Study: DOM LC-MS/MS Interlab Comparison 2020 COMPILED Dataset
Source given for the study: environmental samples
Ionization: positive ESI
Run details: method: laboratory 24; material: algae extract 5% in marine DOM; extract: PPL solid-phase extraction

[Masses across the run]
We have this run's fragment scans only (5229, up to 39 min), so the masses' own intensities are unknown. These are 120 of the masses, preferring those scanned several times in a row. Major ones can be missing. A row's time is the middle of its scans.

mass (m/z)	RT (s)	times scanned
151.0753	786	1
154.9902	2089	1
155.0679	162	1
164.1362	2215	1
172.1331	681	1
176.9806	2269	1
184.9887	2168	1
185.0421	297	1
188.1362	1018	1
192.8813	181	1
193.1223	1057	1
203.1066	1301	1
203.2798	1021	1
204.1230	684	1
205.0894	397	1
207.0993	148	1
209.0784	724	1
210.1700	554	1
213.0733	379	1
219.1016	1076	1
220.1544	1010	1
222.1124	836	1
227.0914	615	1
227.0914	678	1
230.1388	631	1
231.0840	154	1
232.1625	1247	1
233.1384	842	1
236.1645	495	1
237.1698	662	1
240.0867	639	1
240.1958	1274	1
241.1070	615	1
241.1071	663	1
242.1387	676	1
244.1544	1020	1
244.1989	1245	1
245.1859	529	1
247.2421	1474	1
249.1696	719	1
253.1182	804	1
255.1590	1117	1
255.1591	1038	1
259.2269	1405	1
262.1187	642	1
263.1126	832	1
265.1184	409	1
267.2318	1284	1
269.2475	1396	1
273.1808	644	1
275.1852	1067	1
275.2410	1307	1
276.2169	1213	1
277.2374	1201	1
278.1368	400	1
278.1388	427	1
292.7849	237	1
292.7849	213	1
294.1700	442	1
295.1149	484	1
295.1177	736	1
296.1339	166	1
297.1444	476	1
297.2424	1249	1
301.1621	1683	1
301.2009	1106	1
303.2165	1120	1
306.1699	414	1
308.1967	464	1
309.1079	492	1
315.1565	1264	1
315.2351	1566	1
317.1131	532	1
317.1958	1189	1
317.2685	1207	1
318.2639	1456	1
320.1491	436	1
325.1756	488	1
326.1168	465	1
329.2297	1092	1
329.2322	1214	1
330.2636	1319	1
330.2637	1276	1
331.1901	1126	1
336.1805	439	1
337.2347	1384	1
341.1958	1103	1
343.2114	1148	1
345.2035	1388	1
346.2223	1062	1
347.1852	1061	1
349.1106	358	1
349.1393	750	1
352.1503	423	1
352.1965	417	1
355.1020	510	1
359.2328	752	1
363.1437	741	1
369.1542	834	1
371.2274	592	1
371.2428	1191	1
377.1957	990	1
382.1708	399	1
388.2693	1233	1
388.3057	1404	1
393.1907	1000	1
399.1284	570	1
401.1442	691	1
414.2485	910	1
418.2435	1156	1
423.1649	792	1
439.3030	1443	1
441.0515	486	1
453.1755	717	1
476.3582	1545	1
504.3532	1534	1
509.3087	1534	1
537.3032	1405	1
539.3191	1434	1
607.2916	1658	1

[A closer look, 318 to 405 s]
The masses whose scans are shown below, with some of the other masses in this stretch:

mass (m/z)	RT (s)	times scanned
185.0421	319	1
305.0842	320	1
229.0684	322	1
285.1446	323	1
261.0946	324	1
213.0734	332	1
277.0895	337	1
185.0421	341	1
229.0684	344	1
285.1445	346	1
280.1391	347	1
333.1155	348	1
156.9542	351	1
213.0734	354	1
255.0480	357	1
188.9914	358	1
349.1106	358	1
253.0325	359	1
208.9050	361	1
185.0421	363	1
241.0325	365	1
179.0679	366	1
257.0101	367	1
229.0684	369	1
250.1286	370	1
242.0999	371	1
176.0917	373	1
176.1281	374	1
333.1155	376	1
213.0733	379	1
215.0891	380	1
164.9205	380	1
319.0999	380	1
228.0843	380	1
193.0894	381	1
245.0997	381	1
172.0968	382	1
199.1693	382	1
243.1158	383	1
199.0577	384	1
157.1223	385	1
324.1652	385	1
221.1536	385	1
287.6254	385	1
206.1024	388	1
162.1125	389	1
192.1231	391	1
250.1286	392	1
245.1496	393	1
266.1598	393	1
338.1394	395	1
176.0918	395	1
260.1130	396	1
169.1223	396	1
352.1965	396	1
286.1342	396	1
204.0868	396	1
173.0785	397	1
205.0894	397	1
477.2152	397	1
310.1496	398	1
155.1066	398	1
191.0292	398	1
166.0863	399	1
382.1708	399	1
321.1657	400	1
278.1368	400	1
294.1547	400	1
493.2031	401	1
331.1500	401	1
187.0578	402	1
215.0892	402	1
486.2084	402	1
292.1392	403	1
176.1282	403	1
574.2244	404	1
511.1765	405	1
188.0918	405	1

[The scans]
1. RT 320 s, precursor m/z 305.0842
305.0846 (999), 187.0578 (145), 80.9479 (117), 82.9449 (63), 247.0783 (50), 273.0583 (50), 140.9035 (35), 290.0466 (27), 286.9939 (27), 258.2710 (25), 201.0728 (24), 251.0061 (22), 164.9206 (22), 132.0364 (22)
Likely formula C10H18O9 ([M+Na]+, ion C10H18NaO9+).

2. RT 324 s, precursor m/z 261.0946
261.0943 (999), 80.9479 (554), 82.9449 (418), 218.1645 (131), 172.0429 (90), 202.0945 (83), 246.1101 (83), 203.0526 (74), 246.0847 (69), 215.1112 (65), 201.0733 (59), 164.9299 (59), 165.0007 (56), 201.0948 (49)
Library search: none. Formula: undetermined. Precursor loses C2H4O2 to 201.0733.

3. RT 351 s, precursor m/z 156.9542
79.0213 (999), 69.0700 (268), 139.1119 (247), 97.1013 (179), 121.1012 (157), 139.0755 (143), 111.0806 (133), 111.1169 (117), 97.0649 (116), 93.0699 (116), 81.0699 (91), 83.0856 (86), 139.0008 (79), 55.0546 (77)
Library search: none. Formula: undetermined.

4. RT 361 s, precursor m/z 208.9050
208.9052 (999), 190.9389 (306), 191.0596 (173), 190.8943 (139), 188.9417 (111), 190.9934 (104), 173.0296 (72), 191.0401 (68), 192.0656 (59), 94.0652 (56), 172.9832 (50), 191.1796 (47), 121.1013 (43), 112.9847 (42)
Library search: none. Formula: undetermined. Precursor loses H2O to 190.8943.

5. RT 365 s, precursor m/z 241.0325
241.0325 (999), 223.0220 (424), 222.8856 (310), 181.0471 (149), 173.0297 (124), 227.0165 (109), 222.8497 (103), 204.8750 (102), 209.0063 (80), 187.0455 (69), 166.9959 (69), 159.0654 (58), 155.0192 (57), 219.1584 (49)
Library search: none. Formula: undetermined. Precursor loses H2O to 223.0220, CH4O to 209.0063.

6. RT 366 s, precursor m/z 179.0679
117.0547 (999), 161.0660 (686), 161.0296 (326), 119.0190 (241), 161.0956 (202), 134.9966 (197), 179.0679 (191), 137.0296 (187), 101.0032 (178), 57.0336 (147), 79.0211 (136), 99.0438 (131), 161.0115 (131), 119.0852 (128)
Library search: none. Formula: undetermined. By mass alone: 119.0852 C9H11+, 117.0547 C5H9O3+, 99.0438 C5H7O2+, 57.0336 C3H5O+.

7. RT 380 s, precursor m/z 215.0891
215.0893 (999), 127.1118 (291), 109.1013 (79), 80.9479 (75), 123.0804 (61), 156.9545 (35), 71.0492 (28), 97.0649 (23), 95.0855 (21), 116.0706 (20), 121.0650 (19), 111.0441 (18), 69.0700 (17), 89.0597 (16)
Likely formula C8H16O5 ([M+Na]+, ion C8H16NaO5+). Confidence 0.84.
Peaks:
m/z 215.0893 C8H16NaO5+ precursor
m/z 123.0804 C8H11O+
m/z 121.0650 C8H9O+
m/z 111.0441 C6H7O2+
m/z 97.0649 C6H9O+
m/z 95.0855 C7H11+
m/z 89.0597 C4H9O2+
m/z 71.0492 C4H7O+
m/z 69.0700 C5H9+

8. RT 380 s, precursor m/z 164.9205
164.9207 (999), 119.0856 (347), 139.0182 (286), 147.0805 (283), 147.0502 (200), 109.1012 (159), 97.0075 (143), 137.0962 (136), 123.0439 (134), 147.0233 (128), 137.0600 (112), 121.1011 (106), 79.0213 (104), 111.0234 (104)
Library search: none. Formula: undetermined.

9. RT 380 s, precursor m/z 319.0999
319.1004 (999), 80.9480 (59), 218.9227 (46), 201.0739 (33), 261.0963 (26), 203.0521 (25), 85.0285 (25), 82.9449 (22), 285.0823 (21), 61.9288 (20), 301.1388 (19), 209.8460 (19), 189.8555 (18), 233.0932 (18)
Best ion formula, uncertain: C11H20NaO9+. A better scan would help confirm this.

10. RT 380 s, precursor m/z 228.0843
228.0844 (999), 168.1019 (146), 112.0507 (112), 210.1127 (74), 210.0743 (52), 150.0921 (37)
The ion is C8H15NNaO5+. This ion alone may not settle the call.

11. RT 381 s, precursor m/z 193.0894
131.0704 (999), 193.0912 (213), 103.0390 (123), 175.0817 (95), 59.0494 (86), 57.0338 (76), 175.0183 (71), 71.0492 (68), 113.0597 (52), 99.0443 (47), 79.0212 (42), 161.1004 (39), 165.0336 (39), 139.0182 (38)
Best ion formula, uncertain: C8H17O3S+. Confidence 0.87.
Peaks:
m/z 193.0912 C8H17O3S+ precursor
m/z 131.0704 C6H11O3+ loss of C2H6S
m/z 113.0597 C6H9O2+
m/z 103.0390 C4H7O3+ loss of C4H10S
m/z 99.0443 C5H7O2+
m/z 79.0212 C2H7OS+
m/z 71.0492 C4H7O+
m/z 59.0494 C3H7O+
m/z 57.0338 C3H5O+

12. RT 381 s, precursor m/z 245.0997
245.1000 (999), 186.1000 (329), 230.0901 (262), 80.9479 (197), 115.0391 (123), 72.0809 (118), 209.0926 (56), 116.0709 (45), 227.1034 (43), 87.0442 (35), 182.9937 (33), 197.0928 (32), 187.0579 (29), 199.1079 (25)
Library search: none. Formula: undetermined. By mass alone: 116.0709 C5H10NO2+, 87.0442 C4H7O2+, 72.0809 C4H10N+.

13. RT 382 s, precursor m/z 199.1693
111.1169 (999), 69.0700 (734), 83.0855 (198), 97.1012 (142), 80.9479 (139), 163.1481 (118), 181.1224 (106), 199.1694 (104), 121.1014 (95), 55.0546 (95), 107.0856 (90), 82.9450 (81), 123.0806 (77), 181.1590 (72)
The ion is C12H23O2+. Confidence 1.00.
Peaks:
m/z 199.1694 C12H23O2+ precursor
m/z 181.1590 C12H21O+ loss of H2O
m/z 163.1481 C12H19+ loss of 2 H2O
m/z 121.1014 C9H13+
m/z 111.1169 C8H15+ loss of C4H8O2
m/z 107.0856 C8H11+
m/z 97.1012 C7H13+
m/z 83.0855 C6H11+
m/z 69.0700 C5H9+
m/z 55.0546 C4H7+

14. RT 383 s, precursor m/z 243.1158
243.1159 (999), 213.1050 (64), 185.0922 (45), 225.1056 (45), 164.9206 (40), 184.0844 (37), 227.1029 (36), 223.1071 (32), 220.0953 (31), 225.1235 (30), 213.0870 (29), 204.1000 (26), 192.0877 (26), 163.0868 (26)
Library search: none. Formula: undetermined. Precursor loses H2O to 225.1056, CH2O to 213.1050.

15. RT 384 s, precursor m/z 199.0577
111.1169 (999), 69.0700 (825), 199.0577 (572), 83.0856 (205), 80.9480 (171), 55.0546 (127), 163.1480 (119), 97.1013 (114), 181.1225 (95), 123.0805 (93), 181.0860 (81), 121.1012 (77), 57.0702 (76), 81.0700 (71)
Best ion formula, uncertain: C7H12NaO5+.

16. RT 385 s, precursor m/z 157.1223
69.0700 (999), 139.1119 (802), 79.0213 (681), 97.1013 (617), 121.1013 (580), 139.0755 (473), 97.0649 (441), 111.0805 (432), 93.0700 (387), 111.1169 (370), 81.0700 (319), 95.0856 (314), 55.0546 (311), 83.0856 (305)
Likely formula C9H16O2 ([M+H]+, ion C9H17O2+). Confidence 0.95.
Peaks:
m/z 139.1119 C9H15O+ loss of H2O
m/z 121.1013 C9H13+ loss of 2 H2O
m/z 111.1169 C8H15+ loss of CH2O2
m/z 111.0805 C7H11O+ loss of C2H6O
m/z 97.1013 C7H13+ loss of C2H4O2
m/z 97.0649 C6H9O+ loss of C3H8O
m/z 95.0856 C7H11+ loss of C2H6O2
m/z 93.0700 C7H9+
m/z 83.0856 C6H11+ loss of C3H6O2
m/z 81.0700 C6H9+ loss of C3H8O2
m/z 69.0700 C5H9+ loss of C4H8O2
m/z 55.0546 C4H7+
Possible structures for C9H16O2 [M+H]+ (probability):
Delta-nonalactone, CCCCC1CCCC(=O)O1: 0.10
none of these: 0.90

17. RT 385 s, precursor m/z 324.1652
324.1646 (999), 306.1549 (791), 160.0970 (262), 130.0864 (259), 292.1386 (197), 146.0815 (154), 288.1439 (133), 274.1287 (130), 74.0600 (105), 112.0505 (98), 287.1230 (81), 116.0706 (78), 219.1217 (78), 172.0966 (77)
Likely formula C13H25NO8 ([M+H]+, ion C13H26NO8+). Confidence 0.92.
Peaks:
m/z 324.1646 C13H26NO8+ precursor
m/z 306.1549 C13H24NO7+ loss of H2O
m/z 292.1386 C12H22NO7+ loss of CH4O
m/z 288.1439 C13H22NO6+ loss of 2 H2O
m/z 274.1287 C12H20NO6+
m/z 172.0966 C8H14NO3+
m/z 160.0970 C7H14NO3+
m/z 146.0815 C6H12NO3+
m/z 130.0864 C6H12NO2+
m/z 116.0706 C5H10NO2+
m/z 74.0600 C3H8NO+

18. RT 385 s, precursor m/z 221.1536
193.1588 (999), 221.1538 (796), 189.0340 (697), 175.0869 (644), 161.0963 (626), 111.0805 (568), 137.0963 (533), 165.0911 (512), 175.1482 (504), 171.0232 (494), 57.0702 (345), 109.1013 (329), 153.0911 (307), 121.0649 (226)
The ion is C14H21O2+. Confidence 0.99.
Peaks:
m/z 221.1538 C14H21O2+ precursor
m/z 193.1588 C13H21O+ loss of CO
m/z 175.1482 C13H19+ loss of CH2O2
m/z 165.0911 C10H13O2+ loss of C4H8
m/z 161.0963 C11H13O+ loss of C3H8O
m/z 153.0911 C9H13O2+ loss of C5H8
m/z 137.0963 C9H13O+ loss of C5H8O
m/z 121.0649 C8H9O+
m/z 111.0805 C7H11O+
m/z 109.1013 C8H13+
m/z 57.0702 C4H9+

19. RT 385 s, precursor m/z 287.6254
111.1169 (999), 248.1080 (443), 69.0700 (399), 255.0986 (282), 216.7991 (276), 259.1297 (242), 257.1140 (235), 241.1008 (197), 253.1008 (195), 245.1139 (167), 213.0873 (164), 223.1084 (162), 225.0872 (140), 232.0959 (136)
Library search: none. Formula: undetermined. By mass alone: 69.0700 C5H9+.

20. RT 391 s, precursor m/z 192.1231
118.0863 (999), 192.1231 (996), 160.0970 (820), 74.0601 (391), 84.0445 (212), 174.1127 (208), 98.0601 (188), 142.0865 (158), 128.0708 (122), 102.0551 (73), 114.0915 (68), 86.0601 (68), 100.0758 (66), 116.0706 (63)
The ion is C8H18NO4+. Confidence 1.00.
Peaks:
m/z 192.1231 C8H18NO4+ precursor
m/z 174.1127 C8H16NO3+ loss of H2O
m/z 160.0970 C7H14NO3+ loss of CH4O
m/z 142.0865 C7H12NO2+
m/z 128.0708 C6H10NO2+
m/z 118.0863 C5H12NO2+ loss of C3H6O2
m/z 116.0706 C5H10NO2+ loss of C3H8O2
m/z 114.0915 C6H12NO+ loss of C2H6O3
m/z 102.0551 C4H8NO2+ loss of C4H10O2
m/z 100.0758 C5H10NO+ loss of C3H8O3
m/z 98.0601 C5H8NO+
m/z 86.0601 C4H8NO+
m/z 84.0445 C4H6NO+
m/z 74.0601 C3H8NO+

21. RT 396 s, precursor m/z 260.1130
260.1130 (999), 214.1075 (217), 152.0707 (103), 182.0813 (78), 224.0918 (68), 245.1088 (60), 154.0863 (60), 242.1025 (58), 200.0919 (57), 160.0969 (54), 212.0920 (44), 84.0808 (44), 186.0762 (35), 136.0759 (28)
The ion is C11H18NO6+. Confidence 1.00.
Peaks:
m/z 260.1130 C11H18NO6+ precursor
m/z 242.1025 C11H16NO5+ loss of H2O
m/z 224.0918 C11H14NO4+ loss of 2 H2O
m/z 214.1075 C10H16NO4+ loss of CH2O2
m/z 212.0920 C10H14NO4+ loss of CH4O2
m/z 200.0919 C9H14NO4+ loss of C2H4O2
m/z 186.0762 C8H12NO4+ loss of C3H6O2
m/z 182.0813 C9H12NO3+ loss of C2H6O3
m/z 160.0969 C7H14NO3+
m/z 154.0863 C8H12NO2+
m/z 152.0707 C8H10NO2+
m/z 136.0759 C8H10NO+
m/z 84.0808 C5H10N+

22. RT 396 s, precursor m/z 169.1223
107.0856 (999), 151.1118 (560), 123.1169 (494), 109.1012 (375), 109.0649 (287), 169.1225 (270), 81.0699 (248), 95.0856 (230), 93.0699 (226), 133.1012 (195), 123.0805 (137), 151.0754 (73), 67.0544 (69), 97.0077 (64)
Likely formula C10H16O2 ([M+H]+, ion C10H17O2+). Confidence 0.97.
Peaks:
m/z 169.1225 C10H17O2+ precursor
m/z 151.1118 C10H15O+ loss of H2O
m/z 133.1012 C10H13+ loss of 2 H2O
m/z 123.1169 C9H15+ loss of CH2O2
m/z 123.0805 C8H11O+ loss of C2H6O
m/z 109.1012 C8H13+ loss of C2H4O2
m/z 109.0649 C7H9O+ loss of C3H8O
m/z 107.0856 C8H11+ loss of C2H6O2
m/z 95.0856 C7H11+ loss of C3H6O2
m/z 93.0699 C7H9+ loss of C3H8O2
m/z 81.0699 C6H9+ loss of C4H8O2
m/z 67.0544 C5H7+

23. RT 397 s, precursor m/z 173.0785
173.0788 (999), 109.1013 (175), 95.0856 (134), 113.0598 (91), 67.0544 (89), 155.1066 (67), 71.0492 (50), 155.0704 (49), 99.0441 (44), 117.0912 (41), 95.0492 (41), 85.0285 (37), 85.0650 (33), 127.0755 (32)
Likely formula C6H14O4 ([M+Na]+, ion C6H14NaO4+).

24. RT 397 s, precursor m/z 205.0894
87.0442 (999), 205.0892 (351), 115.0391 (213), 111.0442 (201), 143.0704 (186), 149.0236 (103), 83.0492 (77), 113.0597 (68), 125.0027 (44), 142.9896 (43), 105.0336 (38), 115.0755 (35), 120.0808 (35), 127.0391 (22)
Best ion formula, uncertain: C9H17O3S+. Confidence 0.56.
Peaks:
m/z 205.0892 C9H17O3S+ precursor
m/z 143.0704 C7H11O3+ loss of C2H6S
m/z 115.0391 C5H7O3+ loss of C4H10S
m/z 113.0597 C6H9O2+ loss of C3H8OS
m/z 111.0442 C6H7O2+
m/z 87.0442 C4H7O2+
m/z 83.0492 C5H7O+

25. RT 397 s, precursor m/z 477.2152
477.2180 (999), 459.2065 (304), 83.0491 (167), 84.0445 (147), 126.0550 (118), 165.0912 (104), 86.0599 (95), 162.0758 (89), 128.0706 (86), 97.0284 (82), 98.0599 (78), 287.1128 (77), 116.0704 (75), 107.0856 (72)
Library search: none. Tentative formulas, best first: C23H33N4O5S+ 0.16. By mass alone: 165.0912 C10H13O2+, 128.0706 C6H10NO2+, 126.0550 C6H8NO2+, 116.0704 C5H10NO2+, 107.0856 C8H11+, 98.0599 C5H8NO+, 97.0284 C5H5O2+, 86.0599 C4H8NO+, 84.0445 C4H6NO+, 83.0491 C5H7O+. Commonly read as 84.0445 (glutamate or glutamine fragment), though other structures fit.

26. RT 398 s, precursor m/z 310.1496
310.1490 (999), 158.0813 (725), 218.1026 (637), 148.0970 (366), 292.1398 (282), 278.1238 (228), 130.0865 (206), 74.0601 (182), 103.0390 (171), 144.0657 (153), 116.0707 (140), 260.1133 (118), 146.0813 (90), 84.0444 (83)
The ion is C12H24NO8+. Confidence 1.00.
Peaks:
m/z 310.1490 C12H24NO8+ precursor
m/z 292.1398 C12H22NO7+ loss of H2O
m/z 278.1238 C11H20NO7+ loss of CH4O
m/z 260.1133 C11H18NO6+
m/z 218.1026 C9H16NO5+ loss of C3H8O3
m/z 158.0813 C7H12NO3+
m/z 148.0970 C6H14NO3+
m/z 146.0813 C6H12NO3+
m/z 144.0657 C6H10NO3+
m/z 130.0865 C6H12NO2+
m/z 116.0707 C5H10NO2+
m/z 103.0390 C4H7O3+
m/z 84.0444 C4H6NO+
m/z 74.0601 C3H8NO+

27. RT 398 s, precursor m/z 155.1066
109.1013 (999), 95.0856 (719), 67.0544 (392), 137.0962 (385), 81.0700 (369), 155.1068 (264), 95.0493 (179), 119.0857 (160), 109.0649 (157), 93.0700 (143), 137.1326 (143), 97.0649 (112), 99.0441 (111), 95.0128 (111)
The ion is C9H15O2+. Confidence 1.00.
Peaks:
m/z 155.1068 C9H15O2+ precursor
m/z 137.0962 C9H13O+ loss of H2O
m/z 119.0857 C9H11+ loss of 2 H2O
m/z 109.1013 C8H13+ loss of CH2O2
m/z 109.0649 C7H9O+ loss of C2H6O
m/z 99.0441 C5H7O2+ loss of C4H8
m/z 97.0649 C6H9O+ loss of C3H6O
m/z 95.0856 C7H11+ loss of C2H4O2
m/z 95.0493 C6H7O+ loss of C3H8O
m/z 93.0700 C7H9+ loss of C2H6O2
m/z 81.0700 C6H9+ loss of C3H6O2
m/z 67.0544 C5H7+ loss of C4H8O2

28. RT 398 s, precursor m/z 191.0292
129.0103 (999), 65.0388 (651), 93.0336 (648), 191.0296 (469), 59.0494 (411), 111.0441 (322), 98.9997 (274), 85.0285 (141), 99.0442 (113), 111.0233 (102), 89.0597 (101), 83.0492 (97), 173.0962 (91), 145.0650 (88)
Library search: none. Tentative formulas, best first: C7H12O2PS+ 0.12; C8H12ClOS+ 0.09. By mass alone: 65.0388 C5H5+.

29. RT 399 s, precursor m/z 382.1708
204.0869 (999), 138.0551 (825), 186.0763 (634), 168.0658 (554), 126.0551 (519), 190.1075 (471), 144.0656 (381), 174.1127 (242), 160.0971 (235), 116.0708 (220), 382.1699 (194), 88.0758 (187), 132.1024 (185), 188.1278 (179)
[M+H]+ of C15H27NO10; a weak lead is alpha-Fucp-(1->3)-GlcpNAcOMe, COC1OC(CO)C(O)C(OC2OC(C)C(O)C(O)C2O)C1NC(C)=O or something close to it. Confidence 0.50.
Peaks:
m/z 382.1699 C15H28NO10+ precursor
m/z 204.0869 C8H14NO5+
m/z 190.1075 C8H16NO4+
m/z 188.1278 C9H18NO3+
m/z 186.0763 C8H12NO4+
m/z 174.1127 C8H16NO3+
m/z 168.0658 C8H10NO3+
m/z 160.0971 C7H14NO3+
m/z 144.0656 C6H10NO3+
m/z 138.0551 C7H8NO2+
m/z 132.1024 C6H14NO2+
m/z 126.0551 C6H8NO2+
m/z 116.0708 C5H10NO2+
m/z 88.0758 C4H10NO+

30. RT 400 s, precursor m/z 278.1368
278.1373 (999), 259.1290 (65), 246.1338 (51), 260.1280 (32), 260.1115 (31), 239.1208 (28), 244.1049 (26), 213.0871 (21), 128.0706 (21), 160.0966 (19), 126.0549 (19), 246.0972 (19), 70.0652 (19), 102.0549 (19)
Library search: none. Formula: undetermined. By mass alone: 160.0966 C7H14NO3+, 128.0706 C6H10NO2+, 126.0549 C6H8NO2+, 102.0549 C4H8NO2+, 70.0652 C4H8N+. Commonly read as 70.0652 (proline immonium), though other structures fit.

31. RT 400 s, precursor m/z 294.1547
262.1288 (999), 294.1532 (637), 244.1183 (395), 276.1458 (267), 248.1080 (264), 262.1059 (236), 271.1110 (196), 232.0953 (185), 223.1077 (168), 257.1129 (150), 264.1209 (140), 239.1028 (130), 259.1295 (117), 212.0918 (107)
Likely formula C12H23NO7 ([M+H]+, ion C12H24NO7+). Confidence 0.88.
Peaks:
m/z 294.1532 C12H24NO7+ precursor
m/z 262.1288 C11H20NO6+ loss of CH4O
m/z 244.1183 C11H18NO5+
m/z 212.0918 C10H14NO4+

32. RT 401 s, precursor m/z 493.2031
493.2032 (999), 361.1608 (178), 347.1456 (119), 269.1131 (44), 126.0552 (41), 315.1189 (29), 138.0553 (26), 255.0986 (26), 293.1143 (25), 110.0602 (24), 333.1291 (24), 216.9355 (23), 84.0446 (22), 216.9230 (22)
Likely formula C20H32N2O12 ([M+H]+, ion C20H33N2O12+). Confidence 0.87.
Peaks:
m/z 493.2032 C20H33N2O12+ precursor
m/z 361.1608 C15H25N2O8+
m/z 347.1456 C14H23N2O8+
m/z 333.1291 C13H21N2O8+
m/z 315.1189 C13H19N2O7+
m/z 269.1131 C12H17N2O5+
m/z 255.0986 C11H15N2O5+
m/z 138.0553 C7H8NO2+
m/z 126.0552 C6H8NO2+
m/z 110.0602 C6H8NO+
m/z 84.0446 C4H6NO+

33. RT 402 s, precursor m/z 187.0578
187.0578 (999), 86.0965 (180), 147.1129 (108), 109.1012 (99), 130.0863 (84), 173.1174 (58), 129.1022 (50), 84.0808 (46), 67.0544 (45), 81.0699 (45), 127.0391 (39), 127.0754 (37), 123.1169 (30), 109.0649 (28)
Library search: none. Formula: undetermined.

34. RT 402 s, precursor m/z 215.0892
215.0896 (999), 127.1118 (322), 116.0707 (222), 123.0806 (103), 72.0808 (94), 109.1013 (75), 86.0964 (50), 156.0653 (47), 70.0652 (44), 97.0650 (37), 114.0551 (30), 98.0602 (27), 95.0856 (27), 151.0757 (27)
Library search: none. Formula: undetermined. By mass alone: 156.0653 C7H10NO3+, 98.0602 C5H8NO+, 72.0808 C4H10N+, 70.0652 C4H8N+.

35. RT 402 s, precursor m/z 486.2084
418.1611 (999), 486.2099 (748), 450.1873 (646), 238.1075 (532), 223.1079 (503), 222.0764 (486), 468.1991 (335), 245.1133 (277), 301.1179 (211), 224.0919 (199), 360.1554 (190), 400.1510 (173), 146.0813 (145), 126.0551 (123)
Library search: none. Tentative formulas, best first: C21H32N3O10+ 0.41. Precursor loses H2O to 468.1991, 2 H2O to 450.1873. By mass alone: 146.0813 C6H12NO3+, 126.0551 C6H8NO2+.

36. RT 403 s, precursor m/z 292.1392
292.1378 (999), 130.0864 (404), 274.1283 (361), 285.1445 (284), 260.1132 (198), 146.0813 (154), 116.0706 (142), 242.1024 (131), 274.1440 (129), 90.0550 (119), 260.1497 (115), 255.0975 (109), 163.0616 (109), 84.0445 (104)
The ion is C12H22NO7+. A better scan would help confirm this. Confidence 0.94.
Peaks:
m/z 292.1378 C12H22NO7+ precursor
m/z 274.1283 C12H20NO6+ loss of H2O
m/z 260.1132 C11H18NO6+ loss of CH4O
m/z 242.1024 C11H16NO5+
m/z 146.0813 C6H12NO3+
m/z 130.0864 C6H12NO2+
m/z 116.0706 C5H10NO2+
m/z 90.0550 C3H8NO2+
m/z 84.0445 C4H6NO+

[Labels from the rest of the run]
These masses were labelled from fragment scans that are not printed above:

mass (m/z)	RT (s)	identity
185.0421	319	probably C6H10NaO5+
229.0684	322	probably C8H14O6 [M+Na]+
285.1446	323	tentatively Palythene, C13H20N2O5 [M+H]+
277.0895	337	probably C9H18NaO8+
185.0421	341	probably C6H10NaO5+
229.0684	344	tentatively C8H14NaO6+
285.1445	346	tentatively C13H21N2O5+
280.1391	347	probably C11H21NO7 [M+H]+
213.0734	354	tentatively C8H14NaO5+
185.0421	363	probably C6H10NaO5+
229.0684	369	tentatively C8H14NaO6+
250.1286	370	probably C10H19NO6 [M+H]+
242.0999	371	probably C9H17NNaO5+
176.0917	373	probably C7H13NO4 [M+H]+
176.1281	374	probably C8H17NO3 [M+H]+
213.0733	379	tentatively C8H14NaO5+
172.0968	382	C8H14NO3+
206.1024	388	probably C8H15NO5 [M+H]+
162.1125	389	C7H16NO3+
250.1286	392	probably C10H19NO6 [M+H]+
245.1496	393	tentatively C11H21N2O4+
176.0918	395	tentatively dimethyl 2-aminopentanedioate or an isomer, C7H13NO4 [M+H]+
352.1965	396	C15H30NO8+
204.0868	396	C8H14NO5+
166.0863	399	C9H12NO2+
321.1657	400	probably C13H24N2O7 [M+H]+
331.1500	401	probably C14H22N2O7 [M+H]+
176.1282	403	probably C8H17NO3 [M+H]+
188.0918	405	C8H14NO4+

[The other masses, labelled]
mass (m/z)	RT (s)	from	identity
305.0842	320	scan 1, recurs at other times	probably C10H18O9 [M+Na]+ (perhaps background, or a peak's tail)
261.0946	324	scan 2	no label
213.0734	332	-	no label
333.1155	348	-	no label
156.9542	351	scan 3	no label
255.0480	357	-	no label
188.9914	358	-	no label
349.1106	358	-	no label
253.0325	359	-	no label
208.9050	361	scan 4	no label
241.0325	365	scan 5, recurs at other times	no label (perhaps background, or a peak's tail)
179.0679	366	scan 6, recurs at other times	no label (perhaps background, or a peak's tail)
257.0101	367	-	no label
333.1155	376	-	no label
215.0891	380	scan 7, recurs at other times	probably C8H16O5 [M+Na]+ (perhaps background, or a peak's tail)
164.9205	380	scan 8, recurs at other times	no label (perhaps background, or a peak's tail)
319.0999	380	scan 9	tentatively C11H20NaO9+
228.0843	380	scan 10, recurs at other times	probably C8H15NNaO5+ (perhaps background, or a peak's tail)
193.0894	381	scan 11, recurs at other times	tentatively C8H17O3S+ (perhaps background, or a peak's tail)
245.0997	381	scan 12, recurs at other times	no label (perhaps background, or a peak's tail)
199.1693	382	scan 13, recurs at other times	C12H23O2+ (perhaps background, or a peak's tail)
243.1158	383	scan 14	no label
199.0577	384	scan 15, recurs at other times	tentatively C7H12NaO5+ (perhaps background, or a peak's tail)
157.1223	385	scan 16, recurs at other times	probably C9H16O2 [M+H]+ (perhaps background, or a peak's tail)
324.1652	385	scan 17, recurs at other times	probably C13H25NO8 [M+H]+ (perhaps background, or a peak's tail)
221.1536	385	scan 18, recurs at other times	C14H21O2+ (perhaps background, or a peak's tail)
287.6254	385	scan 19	no label
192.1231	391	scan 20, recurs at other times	C8H18NO4+ (perhaps background, or a peak's tail)
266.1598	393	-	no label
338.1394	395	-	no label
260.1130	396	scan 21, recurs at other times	C11H18NO6+ (perhaps background, or a peak's tail)
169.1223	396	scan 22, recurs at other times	probably C10H16O2 [M+H]+ (perhaps background, or a peak's tail)
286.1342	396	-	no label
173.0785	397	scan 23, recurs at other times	probably C6H14O4 [M+Na]+ (perhaps background, or a peak's tail)
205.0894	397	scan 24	tentatively C9H17O3S+
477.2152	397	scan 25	no label
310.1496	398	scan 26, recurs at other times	C12H24NO8+ (perhaps background, or a peak's tail)
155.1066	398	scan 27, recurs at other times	C9H15O2+ (perhaps background, or a peak's tail)
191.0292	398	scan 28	no label
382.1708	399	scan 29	tentatively alpha-Fucp-(1->3)-GlcpNAcOMe or an isomer, C15H27NO10 [M+H]+
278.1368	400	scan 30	no label
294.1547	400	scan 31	probably C12H23NO7 [M+H]+
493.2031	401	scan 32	probably C20H32N2O12 [M+H]+
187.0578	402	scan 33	no label
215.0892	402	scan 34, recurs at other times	no label (perhaps background, or a peak's tail)
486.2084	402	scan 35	no label
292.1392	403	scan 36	probably C12H22NO7+
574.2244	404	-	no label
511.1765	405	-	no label